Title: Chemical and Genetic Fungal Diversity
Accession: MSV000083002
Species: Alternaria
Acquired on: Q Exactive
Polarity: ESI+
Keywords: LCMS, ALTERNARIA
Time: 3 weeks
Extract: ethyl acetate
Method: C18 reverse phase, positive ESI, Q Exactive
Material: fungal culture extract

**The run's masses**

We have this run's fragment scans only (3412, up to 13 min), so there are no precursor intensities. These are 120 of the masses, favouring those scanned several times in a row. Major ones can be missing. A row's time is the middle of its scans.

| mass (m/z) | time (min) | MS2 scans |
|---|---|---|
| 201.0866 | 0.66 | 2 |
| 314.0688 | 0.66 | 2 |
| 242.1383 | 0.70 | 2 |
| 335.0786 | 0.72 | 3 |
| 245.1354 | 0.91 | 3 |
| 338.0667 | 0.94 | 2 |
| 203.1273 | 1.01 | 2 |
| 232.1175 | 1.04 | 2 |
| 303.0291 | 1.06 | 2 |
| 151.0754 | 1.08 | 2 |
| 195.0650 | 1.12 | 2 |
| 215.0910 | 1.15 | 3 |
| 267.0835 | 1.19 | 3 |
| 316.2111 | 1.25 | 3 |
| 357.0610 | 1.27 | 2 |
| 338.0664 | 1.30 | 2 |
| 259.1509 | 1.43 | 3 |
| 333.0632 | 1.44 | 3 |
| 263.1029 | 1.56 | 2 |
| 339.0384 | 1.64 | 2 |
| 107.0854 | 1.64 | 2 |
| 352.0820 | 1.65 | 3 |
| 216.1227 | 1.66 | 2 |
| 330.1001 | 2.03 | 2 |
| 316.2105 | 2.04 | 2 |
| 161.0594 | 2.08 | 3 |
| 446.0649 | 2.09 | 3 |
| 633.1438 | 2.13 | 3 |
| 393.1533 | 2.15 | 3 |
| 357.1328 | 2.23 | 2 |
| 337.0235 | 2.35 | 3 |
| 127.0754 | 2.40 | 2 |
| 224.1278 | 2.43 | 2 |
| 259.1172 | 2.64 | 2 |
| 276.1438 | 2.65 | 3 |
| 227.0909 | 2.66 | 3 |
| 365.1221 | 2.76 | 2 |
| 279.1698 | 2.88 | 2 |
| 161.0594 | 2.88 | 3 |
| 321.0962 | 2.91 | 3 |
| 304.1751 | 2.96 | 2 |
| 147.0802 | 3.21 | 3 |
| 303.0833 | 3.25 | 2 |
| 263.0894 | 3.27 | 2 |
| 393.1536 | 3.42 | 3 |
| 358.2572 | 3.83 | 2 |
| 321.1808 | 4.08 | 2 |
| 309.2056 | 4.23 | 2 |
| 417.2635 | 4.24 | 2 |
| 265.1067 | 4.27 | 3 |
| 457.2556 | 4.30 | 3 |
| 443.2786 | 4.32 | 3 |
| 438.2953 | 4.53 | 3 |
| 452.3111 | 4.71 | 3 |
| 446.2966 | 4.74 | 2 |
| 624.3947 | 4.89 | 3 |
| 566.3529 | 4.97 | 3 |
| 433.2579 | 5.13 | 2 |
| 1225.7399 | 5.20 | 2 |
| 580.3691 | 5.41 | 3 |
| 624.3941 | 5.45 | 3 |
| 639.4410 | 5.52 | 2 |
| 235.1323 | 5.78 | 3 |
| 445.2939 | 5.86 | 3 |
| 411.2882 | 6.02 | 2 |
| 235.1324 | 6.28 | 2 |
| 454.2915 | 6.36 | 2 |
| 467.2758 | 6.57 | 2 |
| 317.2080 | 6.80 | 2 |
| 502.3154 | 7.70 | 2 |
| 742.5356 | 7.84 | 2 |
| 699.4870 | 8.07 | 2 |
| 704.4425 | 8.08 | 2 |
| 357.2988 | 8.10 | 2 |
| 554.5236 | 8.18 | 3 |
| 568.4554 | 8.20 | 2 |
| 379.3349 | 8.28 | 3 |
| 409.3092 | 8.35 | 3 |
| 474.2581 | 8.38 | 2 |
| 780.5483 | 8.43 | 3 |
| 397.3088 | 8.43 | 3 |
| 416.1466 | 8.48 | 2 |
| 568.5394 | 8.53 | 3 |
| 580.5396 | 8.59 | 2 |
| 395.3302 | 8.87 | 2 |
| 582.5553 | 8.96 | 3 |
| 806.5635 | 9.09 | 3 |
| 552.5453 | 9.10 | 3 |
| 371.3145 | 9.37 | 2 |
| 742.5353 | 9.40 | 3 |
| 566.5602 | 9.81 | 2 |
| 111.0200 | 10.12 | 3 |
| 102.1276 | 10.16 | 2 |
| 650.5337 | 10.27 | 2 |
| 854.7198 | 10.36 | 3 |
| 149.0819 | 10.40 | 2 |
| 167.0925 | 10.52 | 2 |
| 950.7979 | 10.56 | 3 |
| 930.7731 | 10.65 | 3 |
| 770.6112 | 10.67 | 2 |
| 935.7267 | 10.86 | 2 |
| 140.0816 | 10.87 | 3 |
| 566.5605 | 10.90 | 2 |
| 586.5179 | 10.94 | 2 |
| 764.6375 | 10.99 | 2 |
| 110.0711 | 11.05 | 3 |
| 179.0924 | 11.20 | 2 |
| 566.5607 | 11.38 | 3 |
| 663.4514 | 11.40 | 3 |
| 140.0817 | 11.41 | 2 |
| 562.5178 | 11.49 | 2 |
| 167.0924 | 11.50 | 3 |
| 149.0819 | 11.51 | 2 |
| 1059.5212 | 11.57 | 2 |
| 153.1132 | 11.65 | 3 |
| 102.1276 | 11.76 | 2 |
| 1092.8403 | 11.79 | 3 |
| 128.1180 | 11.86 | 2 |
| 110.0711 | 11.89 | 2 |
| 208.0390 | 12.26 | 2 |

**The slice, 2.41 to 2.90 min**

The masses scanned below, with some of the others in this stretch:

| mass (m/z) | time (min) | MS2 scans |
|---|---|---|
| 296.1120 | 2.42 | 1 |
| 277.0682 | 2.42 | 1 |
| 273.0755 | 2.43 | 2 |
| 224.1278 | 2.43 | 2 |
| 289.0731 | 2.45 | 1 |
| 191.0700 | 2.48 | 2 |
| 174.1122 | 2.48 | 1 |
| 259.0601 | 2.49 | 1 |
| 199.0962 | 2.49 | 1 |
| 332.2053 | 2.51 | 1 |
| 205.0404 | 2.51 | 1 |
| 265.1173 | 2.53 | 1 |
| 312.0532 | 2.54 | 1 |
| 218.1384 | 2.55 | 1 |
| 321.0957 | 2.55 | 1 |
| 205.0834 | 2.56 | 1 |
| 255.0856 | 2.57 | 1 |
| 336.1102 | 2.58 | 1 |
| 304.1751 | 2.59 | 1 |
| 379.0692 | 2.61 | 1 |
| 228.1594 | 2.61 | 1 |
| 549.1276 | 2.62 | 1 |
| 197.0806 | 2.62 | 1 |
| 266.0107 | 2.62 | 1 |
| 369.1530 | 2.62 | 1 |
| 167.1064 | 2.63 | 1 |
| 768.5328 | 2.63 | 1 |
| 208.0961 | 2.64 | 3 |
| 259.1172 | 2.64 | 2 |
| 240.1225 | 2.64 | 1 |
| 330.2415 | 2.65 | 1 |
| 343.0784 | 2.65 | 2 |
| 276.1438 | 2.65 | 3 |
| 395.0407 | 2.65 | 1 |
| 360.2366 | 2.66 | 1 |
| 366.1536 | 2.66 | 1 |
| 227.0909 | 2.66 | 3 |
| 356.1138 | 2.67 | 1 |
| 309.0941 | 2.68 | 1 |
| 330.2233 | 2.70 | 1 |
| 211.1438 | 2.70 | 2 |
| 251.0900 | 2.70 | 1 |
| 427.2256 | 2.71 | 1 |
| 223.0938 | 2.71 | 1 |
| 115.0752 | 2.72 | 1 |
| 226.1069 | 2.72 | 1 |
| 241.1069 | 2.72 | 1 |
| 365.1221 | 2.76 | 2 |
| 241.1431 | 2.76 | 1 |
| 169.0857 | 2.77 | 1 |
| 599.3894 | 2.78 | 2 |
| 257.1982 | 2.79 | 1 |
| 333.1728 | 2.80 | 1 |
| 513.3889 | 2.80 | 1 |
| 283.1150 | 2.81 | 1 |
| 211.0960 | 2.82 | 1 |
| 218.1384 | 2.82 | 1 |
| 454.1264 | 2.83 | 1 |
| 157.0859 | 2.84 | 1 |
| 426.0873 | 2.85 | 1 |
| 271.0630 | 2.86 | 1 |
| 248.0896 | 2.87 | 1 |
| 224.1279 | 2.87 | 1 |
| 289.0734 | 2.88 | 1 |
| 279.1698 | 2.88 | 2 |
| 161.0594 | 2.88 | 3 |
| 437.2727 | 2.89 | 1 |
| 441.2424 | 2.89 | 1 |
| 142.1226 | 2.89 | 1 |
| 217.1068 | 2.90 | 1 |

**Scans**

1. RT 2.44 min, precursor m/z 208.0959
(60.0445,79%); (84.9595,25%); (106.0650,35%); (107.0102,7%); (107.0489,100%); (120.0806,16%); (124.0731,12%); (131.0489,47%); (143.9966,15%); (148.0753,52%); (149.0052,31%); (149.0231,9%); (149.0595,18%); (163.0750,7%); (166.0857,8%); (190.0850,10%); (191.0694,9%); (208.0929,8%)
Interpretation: Tentatively 3-acetamido-3-phenylpropanoic acid, CC(=O)NC(CC(=O)O)c1ccccc1 or a related isomer (C11H13NO3, [M+H]+). Confidence 0.51.
Peak formulas, by exact mass: 60.0445: C2H6NO+ | 106.0650: C7H8N+ | 107.0489: C7H7O+ | 120.0806: C8H10N+ (C3H4O3 lost) | 131.0489: C9H7O+ (C2H7NO2 lost) | 148.0753: C9H10NO+ (C2H4O2 lost) | 149.0231: C8H5O3+ (C3H9N lost) | 149.0595: C9H9O2+ (C2H5NO lost) | 163.0750: C10H11O2+ (CH3NO lost) | 166.0857: C9H12NO2+ (C2H2O lost) | 190.0850: C11H12NO2+ (H2O lost) | 191.0694: C11H11O3+ (NH3 lost)
Possible structures for C11H13NO3 [M+H]+ (probability): 3-acetamido-3-phenylpropanoic acid, CC(=O)NC(CC(=O)O)c1ccccc1: 0.41 | other: 0.59

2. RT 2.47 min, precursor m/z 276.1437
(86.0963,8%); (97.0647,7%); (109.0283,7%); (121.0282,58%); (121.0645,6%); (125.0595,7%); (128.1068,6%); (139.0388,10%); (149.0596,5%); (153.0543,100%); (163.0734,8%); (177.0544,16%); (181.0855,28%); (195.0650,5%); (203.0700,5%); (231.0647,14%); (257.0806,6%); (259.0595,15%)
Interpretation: Reads as calcium adduct ion (CaC7H25N4O3Na+). Confidence 0.50.

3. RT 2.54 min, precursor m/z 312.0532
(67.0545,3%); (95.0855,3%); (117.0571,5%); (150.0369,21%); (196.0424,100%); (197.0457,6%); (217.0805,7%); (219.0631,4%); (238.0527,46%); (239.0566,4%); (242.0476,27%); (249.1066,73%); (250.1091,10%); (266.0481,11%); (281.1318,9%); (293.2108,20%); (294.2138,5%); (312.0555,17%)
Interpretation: Likely formula C13H13NO6S ([M+H]+, ion C13H14NO6S+). Confidence 0.78.
Peak formulas, by exact mass: 150.0369: C8H8NS+ | 196.0424: C9H10NO2S+ | 238.0527: C11H12NO3S+ (C2H2O3 lost) | 242.0476: C10H12NO4S+ (C3H2O2 lost) | 266.0481: C12H12NO4S+ (CH2O2 lost) | 312.0555: C13H14NO6S+ (precursor)

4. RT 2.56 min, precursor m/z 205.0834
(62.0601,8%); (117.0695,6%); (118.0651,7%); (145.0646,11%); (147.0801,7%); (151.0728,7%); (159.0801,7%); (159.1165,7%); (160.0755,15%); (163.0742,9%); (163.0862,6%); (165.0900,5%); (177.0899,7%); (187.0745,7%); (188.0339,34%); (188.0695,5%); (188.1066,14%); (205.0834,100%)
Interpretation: Tentative composition C10H14NaO3+. This scan alone may not settle the call.

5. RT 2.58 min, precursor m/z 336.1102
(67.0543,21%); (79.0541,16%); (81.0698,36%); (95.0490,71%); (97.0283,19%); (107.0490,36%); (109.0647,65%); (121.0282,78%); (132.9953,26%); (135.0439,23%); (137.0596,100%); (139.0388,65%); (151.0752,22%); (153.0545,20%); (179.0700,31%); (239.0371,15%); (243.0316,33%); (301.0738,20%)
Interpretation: Reads as calcium adduct ion (CaC15H22NO5+). Confidence 0.53.

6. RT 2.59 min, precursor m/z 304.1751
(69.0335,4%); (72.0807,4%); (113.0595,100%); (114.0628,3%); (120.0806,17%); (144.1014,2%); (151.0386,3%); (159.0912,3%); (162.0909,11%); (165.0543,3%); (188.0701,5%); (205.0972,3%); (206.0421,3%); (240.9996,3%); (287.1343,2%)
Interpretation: Tentative composition C14H26NO6+. Confidence 0.61. Class: Carboxylic acids and derivatives.
Peak formulas, by exact mass: 72.0807: C4H10N+ | 113.0595: C6H9O2+ | 120.0806: C8H10N+ | 162.0909: C10H12NO+ | 188.0701: C11H10NO2+

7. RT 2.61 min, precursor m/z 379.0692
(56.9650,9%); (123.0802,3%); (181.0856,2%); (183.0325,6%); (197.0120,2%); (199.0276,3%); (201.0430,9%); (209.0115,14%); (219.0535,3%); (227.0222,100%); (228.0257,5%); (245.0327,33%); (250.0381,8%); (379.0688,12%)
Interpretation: Reads as metal adduct ion. Confidence 0.76.

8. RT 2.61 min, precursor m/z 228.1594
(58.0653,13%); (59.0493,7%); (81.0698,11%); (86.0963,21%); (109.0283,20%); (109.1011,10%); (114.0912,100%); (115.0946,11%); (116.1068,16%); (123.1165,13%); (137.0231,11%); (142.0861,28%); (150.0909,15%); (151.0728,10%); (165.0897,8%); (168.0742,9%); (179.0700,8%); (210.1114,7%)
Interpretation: Tentative composition C12H22NO3+. Confidence 0.59.
Peak formulas, by exact mass: 58.0653: C3H8N+ | 59.0493: C3H7O+ | 81.0698: C6H9+ | 86.0963: C5H12N+ | 109.0283: C6H5O2+ | 109.1011: C8H13+ | 114.0912: C6H12NO+ | 116.1068: C6H14NO+ | 123.1165: C9H15+ | 142.0861: C7H12NO2+ (C5H10O lost) | 150.0909: C9H12NO+ | 165.0897: C10H13O2+

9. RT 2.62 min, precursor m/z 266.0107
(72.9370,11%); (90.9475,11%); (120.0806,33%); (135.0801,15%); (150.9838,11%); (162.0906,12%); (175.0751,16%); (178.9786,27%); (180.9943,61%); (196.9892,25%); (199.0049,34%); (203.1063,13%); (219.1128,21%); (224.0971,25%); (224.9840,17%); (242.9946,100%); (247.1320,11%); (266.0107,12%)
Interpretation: Reads as iron adduct ion (FeC10H12NO4+). Confidence 0.75.

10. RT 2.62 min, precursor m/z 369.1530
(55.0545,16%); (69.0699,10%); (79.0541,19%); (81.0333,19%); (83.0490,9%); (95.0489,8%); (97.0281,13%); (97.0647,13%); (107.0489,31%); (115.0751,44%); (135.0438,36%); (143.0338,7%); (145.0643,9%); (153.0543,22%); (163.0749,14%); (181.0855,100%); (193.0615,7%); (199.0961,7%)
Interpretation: Likely formula C18H24O8 ([M+H]+, ion C18H25O8+). Confidence 0.76.
Peak formulas, by exact mass: 55.0545: C4H7+ | 69.0699: C5H9+ | 79.0541: C6H7+ | 81.0333: C5H5O+ | 83.0490: C5H7O+ | 95.0489: C6H7O+ | 97.0281: C5H5O2+ | 97.0647: C6H9O+ | 107.0489: C7H7O+ | 115.0751: C6H11O2+ | 135.0438: C8H7O2+ | 143.0338: C6H7O4+ | 145.0643: C10H9O+ | 153.0543: C8H9O3+ | 163.0749: C10H11O2+ | 181.0855: C10H13O3+ | 199.0961: C10H15O4+

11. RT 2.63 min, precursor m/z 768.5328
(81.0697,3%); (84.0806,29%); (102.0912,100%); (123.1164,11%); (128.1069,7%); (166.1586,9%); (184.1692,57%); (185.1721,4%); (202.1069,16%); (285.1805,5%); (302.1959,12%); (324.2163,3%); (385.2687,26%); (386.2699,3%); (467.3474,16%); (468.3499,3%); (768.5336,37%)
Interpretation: Fragments with one fitting formula: 166.1586 C11H20N+, 128.1069 C7H14NO+, 123.1164 C9H15+, 102.0912 C5H12NO+, 84.0806 C5H10N+. Possible markers: 84.0806 (lysine or pipecolate immonium). Formula: undetermined. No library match.

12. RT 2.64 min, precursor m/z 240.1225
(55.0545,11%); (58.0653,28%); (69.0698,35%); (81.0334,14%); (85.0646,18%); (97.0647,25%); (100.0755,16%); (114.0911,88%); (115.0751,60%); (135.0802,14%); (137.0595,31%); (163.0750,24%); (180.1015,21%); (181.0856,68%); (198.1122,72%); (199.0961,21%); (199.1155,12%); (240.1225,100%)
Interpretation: Likely formula C12H17NO4 ([M+H]+, ion C12H18NO4+). Confidence 0.75.
Peak formulas, by exact mass: 55.0545: C4H7+ | 58.0653: C3H8N+ | 69.0698: C5H9+ | 81.0334: C5H5O+ | 85.0646: C5H9O+ | 97.0647: C6H9O+ | 100.0755: C5H10NO+ | 114.0911: C6H12NO+ | 115.0751: C6H11O2+ | 135.0802: C9H11O+ | 137.0595: C8H9O2+ | 163.0750: C10H11O2+ (C2H7NO2 lost) | 180.1015: C10H14NO2+ (C2H4O2 lost) | 181.0856: C10H13O3+ (C2H5NO lost) | 198.1122: C10H16NO3+ (C2H2O lost) | 199.0961: C10H15O4+ (C2H3N lost) | 240.1225: C12H18NO4+ (precursor)

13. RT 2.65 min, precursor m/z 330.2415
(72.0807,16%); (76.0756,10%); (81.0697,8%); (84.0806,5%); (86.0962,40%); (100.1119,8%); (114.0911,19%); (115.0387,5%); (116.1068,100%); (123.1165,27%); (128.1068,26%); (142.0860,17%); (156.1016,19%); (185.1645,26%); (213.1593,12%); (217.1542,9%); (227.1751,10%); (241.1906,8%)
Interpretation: Tentative composition C21H32NO2+. Confidence 0.53.
Peak formulas, by exact mass: 72.0807: C4H10N+ | 76.0756: C3H10NO+ | 81.0697: C6H9+ | 84.0806: C5H10N+ | 86.0962: C5H12N+ | 100.1119: C6H14N+ | 114.0911: C6H12NO+ | 116.1068: C6H14NO+ | 123.1165: C9H15+ | 128.1068: C7H14NO+ | 142.0860: C7H12NO2+ | 156.1016: C8H14NO2+

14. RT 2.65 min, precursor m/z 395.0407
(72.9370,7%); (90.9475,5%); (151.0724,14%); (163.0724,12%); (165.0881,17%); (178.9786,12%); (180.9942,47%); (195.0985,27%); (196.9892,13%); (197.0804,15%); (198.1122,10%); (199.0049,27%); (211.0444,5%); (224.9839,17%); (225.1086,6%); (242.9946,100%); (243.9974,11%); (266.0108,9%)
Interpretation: Reads as iron adduct ion (FeC16H19O8+). Confidence 0.52.

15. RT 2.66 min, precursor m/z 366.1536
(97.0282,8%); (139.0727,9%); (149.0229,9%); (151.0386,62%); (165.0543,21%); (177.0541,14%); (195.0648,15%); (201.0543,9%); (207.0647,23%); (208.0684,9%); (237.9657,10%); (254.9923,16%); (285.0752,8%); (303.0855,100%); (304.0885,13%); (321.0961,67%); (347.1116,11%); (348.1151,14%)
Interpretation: Likely formula C18H20O7 ([M+NH4]+, ion C18H24NO7+). Confidence 0.78.
Peak formulas, by exact mass: 97.0282: C5H5O2+ | 149.0229: C8H5O3+ | 151.0386: C8H7O3+ | 165.0543: C9H9O3+ | 177.0541: C10H9O3+ | 195.0648: C10H11O4+ | 201.0543: C12H9O3+ | 207.0647: C11H11O4+ | 285.0752: C16H13O5+ | 303.0855: C16H15O6+ | 321.0961: C16H17O7+ (C2H7N lost)

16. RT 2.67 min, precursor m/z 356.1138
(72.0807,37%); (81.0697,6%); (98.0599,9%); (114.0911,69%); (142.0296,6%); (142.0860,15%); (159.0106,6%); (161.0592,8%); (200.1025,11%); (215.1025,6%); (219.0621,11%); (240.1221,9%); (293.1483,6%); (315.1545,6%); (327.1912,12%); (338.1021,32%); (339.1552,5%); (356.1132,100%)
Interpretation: Fragments with one fitting formula: 142.0860 C7H12NO2+, 114.0911 C6H12NO+, 98.0599 C5H8NO+, 81.0697 C6H9+, 72.0807 C4H10N+. Formula: undetermined. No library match.

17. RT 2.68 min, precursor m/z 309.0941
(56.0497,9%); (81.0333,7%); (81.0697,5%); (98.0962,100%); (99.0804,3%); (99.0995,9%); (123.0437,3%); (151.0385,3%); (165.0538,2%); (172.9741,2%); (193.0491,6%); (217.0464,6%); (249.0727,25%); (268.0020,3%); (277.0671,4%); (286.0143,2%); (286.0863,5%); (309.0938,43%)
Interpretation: Likely formula C13H18O7 ([M+Na]+, ion C13H18NaO7+).

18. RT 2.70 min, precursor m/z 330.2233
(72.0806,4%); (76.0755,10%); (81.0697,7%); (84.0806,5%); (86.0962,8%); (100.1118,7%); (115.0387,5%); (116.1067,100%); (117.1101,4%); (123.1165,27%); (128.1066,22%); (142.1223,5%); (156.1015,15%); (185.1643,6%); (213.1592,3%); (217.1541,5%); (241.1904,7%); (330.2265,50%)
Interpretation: Fragments with one fitting formula: 128.1066 C7H14NO+, 123.1165 C9H15+, 116.1067 C6H14NO+, 100.1118 C6H14N+, 86.0962 C5H12N+, 81.0697 C6H9+, 76.0755 C3H10NO+. Formula: undetermined. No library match.

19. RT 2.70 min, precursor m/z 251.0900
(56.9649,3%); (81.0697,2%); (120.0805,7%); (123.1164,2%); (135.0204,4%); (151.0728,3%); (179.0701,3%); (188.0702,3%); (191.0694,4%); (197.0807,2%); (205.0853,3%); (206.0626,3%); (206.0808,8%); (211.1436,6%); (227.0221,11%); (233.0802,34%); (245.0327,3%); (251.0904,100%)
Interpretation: Neutral losses: H2O to 233.0802, C2H4O2 to 191.0694. Fragments with one fitting formula: 123.1164 C9H15+, 120.0805 C8H10N+, 81.0697 C6H9+. Possible markers: 120.0805 (phenylalanine immonium). Formula: undetermined. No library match.

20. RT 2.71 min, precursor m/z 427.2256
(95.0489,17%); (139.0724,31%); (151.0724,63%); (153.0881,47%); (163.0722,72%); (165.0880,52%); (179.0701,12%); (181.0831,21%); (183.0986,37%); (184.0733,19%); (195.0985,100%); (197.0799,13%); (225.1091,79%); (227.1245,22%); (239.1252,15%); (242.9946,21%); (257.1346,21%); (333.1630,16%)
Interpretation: Fragments with one fitting formula: 95.0489 C6H7O+. Formula: undetermined. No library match.

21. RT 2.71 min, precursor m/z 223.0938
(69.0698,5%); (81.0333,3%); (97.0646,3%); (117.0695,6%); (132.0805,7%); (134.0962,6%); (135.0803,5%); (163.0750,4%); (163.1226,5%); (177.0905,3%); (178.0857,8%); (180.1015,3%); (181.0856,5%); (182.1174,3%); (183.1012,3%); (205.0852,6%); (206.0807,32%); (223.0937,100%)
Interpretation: Likely formula C10H16O4 ([M+Na]+, ion C10H16NaO4+).

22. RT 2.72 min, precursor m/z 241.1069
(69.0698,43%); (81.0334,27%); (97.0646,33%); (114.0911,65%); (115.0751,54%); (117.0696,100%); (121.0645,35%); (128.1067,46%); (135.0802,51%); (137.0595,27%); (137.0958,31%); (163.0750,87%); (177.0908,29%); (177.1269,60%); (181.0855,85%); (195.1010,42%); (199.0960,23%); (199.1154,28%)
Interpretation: Likely formula C12H16O5 ([M+H]+, ion C12H17O5+). Confidence 0.88.
Peak formulas, by exact mass: 69.0698: C5H9+ | 81.0334: C5H5O+ | 97.0646: C6H9O+ | 115.0751: C6H11O2+ | 117.0696: C9H9+ | 121.0645: C8H9O+ | 135.0802: C9H11O+ | 137.0595: C8H9O2+ | 137.0958: C9H13O+ | 163.0750: C10H11O2+ (C2H6O3 lost) | 177.0908: C11H13O2+ (CH2O2 + H2O lost) | 181.0855: C10H13O3+ (C2H4O2 lost) | 195.1010: C11H15O3+ (CH2O2 lost) | 199.0960: C10H15O4+ (C2H2O lost)

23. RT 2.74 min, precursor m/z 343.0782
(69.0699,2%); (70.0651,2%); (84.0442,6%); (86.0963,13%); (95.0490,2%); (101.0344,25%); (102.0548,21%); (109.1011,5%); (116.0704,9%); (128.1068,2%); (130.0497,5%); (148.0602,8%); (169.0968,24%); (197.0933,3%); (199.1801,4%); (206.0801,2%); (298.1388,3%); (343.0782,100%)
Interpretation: Fragments with one fitting formula: 169.0968 C8H13N2O2+, 148.0602 C5H10NO4+, 130.0497 C5H8NO3+, 128.1068 C7H14NO+, 116.0704 C5H10NO2+, 109.1011 C8H13+, 102.0548 C4H8NO2+, 101.0344 C3H5N2O2+, 95.0490 C6H7O+, 86.0963 C5H12N+, 84.0442 C4H6NO+, 70.0651 C4H8N+, 69.0699 C5H9+. Possible markers: 86.0963 (leucine or isoleucine immonium), 84.0442 (glutamate or glutamine fragment). Formula: undetermined. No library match.

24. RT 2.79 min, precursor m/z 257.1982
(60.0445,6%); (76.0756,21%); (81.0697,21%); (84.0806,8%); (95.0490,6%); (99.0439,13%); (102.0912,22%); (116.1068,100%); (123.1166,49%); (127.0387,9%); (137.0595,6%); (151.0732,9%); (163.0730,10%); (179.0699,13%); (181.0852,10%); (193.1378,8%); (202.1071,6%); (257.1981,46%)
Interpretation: Fragments with one fitting formula: 123.1166 C9H15+, 116.1068 C6H14NO+, 102.0912 C5H12NO+, 84.0806 C5H10N+, 81.0697 C6H9+, 76.0756 C3H10NO+, 60.0445 C2H6NO+. Formula: undetermined. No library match.

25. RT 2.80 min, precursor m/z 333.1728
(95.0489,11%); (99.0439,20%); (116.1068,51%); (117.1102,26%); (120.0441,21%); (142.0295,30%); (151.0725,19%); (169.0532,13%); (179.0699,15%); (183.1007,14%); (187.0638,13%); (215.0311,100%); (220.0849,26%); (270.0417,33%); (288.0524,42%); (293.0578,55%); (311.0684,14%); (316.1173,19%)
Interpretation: Fragments with one fitting formula: 116.1068 C6H14NO+, 99.0439 C5H7O2+, 95.0489 C6H7O+. Formula: undetermined. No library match.

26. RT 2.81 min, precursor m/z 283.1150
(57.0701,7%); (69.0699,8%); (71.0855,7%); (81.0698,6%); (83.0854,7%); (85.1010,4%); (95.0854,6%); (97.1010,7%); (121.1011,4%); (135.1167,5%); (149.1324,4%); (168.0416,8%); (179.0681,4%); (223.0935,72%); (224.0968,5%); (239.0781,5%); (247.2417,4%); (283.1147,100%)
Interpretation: Likely formula C12H20O6 ([M+Na]+, ion C12H20NaO6+). Confidence 0.85.
Peak formulas, by exact mass: 57.0701: C4H9+ | 69.0699: C5H9+ | 71.0855: C5H11+ | 81.0698: C6H9+ | 83.0854: C6H11+ | 85.1010: C6H13+ | 95.0854: C7H11+ | 97.1010: C7H13+ | 121.1011: C9H13+ | 135.1167: C10H15+ | 179.0681: C8H12NaO3+ | 223.0935: C10H16NaO4+ (C2H4O2 lost) | 283.1147: C12H20NaO6+ (precursor)

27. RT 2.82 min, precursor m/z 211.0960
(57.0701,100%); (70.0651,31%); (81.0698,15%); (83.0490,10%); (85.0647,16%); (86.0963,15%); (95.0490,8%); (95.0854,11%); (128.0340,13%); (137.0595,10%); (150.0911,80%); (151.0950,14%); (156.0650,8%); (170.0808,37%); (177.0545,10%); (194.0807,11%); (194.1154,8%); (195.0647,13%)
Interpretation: Fragments with one fitting formula: 170.0808 C8H12NO3+, 156.0650 C7H10NO3+, 150.0911 C9H12NO+, 137.0595 C8H9O2+, 95.0854 C7H11+, 95.0490 C6H7O+, 85.0647 C5H9O+, 83.0490 C5H7O+, 81.0698 C6H9+, 70.0651 C4H8N+, 57.0701 C4H9+. Possible markers: 70.0651 (proline immonium). Formula: undetermined. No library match.

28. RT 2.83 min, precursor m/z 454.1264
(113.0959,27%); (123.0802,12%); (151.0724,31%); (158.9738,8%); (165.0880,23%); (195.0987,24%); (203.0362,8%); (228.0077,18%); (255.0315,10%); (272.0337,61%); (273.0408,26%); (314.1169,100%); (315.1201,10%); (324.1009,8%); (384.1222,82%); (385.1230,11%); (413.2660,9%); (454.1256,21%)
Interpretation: Fragments with one fitting formula: 123.0802 C8H11O+, 113.0959 C7H13O+. Formula: undetermined. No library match.

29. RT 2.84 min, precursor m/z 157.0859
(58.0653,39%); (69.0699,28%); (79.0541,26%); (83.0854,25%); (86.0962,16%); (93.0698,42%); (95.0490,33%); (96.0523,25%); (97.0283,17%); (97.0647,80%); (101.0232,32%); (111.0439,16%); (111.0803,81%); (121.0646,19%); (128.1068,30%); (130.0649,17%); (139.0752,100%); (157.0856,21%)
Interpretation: Neutral losses: H2O to 139.0752, CH2O2 to 111.0803, C2H4O2 to 97.0647, CH2O2 + H2O to 93.0698. Fragments with one fitting formula: 111.0803 C7H11O+, 111.0439 C6H7O2+, 101.0232 C4H5O3+, 97.0647 C6H9O+, 97.0283 C5H5O2+, 95.0490 C6H7O+, 93.0698 C7H9+, 83.0854 C6H11+, 79.0541 C6H7+, 69.0699 C5H9+. Formula: undetermined. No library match.

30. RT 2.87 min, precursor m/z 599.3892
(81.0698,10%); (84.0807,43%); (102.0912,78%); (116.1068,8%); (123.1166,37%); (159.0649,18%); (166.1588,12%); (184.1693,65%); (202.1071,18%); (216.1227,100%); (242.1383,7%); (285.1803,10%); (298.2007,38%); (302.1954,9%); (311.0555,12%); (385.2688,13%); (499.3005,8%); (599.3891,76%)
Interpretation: Tentative formulas, best first: C31H55N2O9+, score 0.58. Under C31H55N2O9+: assigned product ions: 499.3005 C25H43N2O8+, 385.2688 C20H37N2O5+, 302.1954 C15H28NO5+, 298.2007 C16H28NO4+, 285.1803 C14H25N2O4+, 242.1383 C12H20NO4+, 216.1227 C10H18NO4+, 202.1071 C9H16NO4+, 184.1693 C11H22NO+, 166.1588 C11H20N+, 159.0649 C7H11O4+, 123.1166 C9H15+, 116.1068 C6H14NO+, 102.0912 C5H12NO+, 84.0807 C5H10N+, 81.0698 C6H9+. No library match.

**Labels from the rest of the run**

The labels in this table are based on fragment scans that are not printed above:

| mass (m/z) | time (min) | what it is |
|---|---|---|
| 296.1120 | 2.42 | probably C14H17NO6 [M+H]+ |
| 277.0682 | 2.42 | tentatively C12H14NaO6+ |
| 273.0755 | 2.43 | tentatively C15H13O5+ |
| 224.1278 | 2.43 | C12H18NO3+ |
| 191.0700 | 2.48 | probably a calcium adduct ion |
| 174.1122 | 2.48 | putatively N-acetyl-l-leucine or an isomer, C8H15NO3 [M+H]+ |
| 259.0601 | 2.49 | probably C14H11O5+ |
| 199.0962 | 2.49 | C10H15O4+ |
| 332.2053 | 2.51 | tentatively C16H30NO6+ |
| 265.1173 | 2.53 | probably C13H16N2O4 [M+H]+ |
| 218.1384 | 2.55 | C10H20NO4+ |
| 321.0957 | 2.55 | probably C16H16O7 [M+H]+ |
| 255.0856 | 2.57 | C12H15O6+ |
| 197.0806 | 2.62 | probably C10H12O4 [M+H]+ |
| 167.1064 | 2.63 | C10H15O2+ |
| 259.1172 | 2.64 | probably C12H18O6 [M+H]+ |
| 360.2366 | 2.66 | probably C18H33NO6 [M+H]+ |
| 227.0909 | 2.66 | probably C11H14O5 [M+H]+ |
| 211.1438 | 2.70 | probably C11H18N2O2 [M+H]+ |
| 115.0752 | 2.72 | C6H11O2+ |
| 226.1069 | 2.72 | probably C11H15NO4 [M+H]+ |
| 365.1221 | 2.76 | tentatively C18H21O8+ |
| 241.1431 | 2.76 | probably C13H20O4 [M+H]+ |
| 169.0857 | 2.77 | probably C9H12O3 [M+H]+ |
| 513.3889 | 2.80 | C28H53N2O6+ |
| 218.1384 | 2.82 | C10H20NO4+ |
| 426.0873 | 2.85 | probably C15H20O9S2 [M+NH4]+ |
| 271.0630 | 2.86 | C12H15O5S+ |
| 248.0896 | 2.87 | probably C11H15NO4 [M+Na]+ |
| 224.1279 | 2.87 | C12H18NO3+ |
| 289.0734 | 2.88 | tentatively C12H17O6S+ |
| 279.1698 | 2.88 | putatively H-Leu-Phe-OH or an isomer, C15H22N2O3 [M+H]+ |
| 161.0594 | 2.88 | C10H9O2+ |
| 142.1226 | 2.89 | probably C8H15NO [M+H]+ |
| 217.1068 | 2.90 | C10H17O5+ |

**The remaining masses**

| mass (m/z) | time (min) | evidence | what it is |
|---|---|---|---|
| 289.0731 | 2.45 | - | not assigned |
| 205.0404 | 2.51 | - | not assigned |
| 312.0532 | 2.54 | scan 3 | probably C13H13NO6S [M+H]+ |
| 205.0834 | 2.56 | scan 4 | tentatively C10H14NaO3+ |
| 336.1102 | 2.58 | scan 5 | probably a calcium adduct ion |
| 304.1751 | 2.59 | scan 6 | tentatively C14H26NO6+ |
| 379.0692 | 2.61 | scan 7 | probably a metal adduct ion |
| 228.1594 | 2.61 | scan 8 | tentatively C12H22NO3+ |
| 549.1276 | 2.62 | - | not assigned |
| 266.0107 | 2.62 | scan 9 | probably an iron adduct ion |
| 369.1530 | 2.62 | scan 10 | probably C18H24O8 [M+H]+ |
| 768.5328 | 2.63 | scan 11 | not assigned |
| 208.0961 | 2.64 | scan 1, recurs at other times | tentatively 3-acetamido-3-phenylpropanoic acid or an isomer, C11H13NO3 [M+H]+ (perhaps background, or a peak's tail) |
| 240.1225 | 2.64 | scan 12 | probably C12H17NO4 [M+H]+ |
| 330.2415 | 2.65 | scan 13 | tentatively C21H32NO2+ |
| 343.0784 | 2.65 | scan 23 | not assigned |
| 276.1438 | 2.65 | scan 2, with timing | probably [M+NH4]+ of the molecule that gives 259.1172 (C12H18O6) |
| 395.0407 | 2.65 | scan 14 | probably an iron adduct ion |
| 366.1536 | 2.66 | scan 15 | probably C18H20O7 [M+NH4]+ |
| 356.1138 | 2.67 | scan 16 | not assigned |
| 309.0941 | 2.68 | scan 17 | probably C13H18O7 [M+Na]+ |
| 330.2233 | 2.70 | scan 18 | not assigned |
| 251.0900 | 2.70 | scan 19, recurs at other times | not assigned (perhaps background, or a peak's tail) |
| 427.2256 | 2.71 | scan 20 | not assigned |
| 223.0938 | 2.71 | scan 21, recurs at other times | probably C10H16O4 [M+Na]+ (perhaps background, or a peak's tail) |
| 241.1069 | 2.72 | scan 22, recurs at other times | probably C12H16O5 [M+H]+ (perhaps background, or a peak's tail) |
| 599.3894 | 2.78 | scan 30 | not assigned |
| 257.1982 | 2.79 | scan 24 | not assigned |
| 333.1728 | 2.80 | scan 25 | not assigned |
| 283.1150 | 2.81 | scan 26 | probably C12H20O6 [M+Na]+ |
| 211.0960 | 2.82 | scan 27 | not assigned |
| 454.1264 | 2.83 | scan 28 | not assigned |
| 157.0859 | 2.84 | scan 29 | not assigned |
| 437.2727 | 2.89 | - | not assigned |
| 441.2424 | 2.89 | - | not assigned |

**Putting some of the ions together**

- At 2.64 min, 2 masses probably come from one molecule, C12H18O6: 259.1172 [M+H]+ and 276.1438 [M+NH4]+.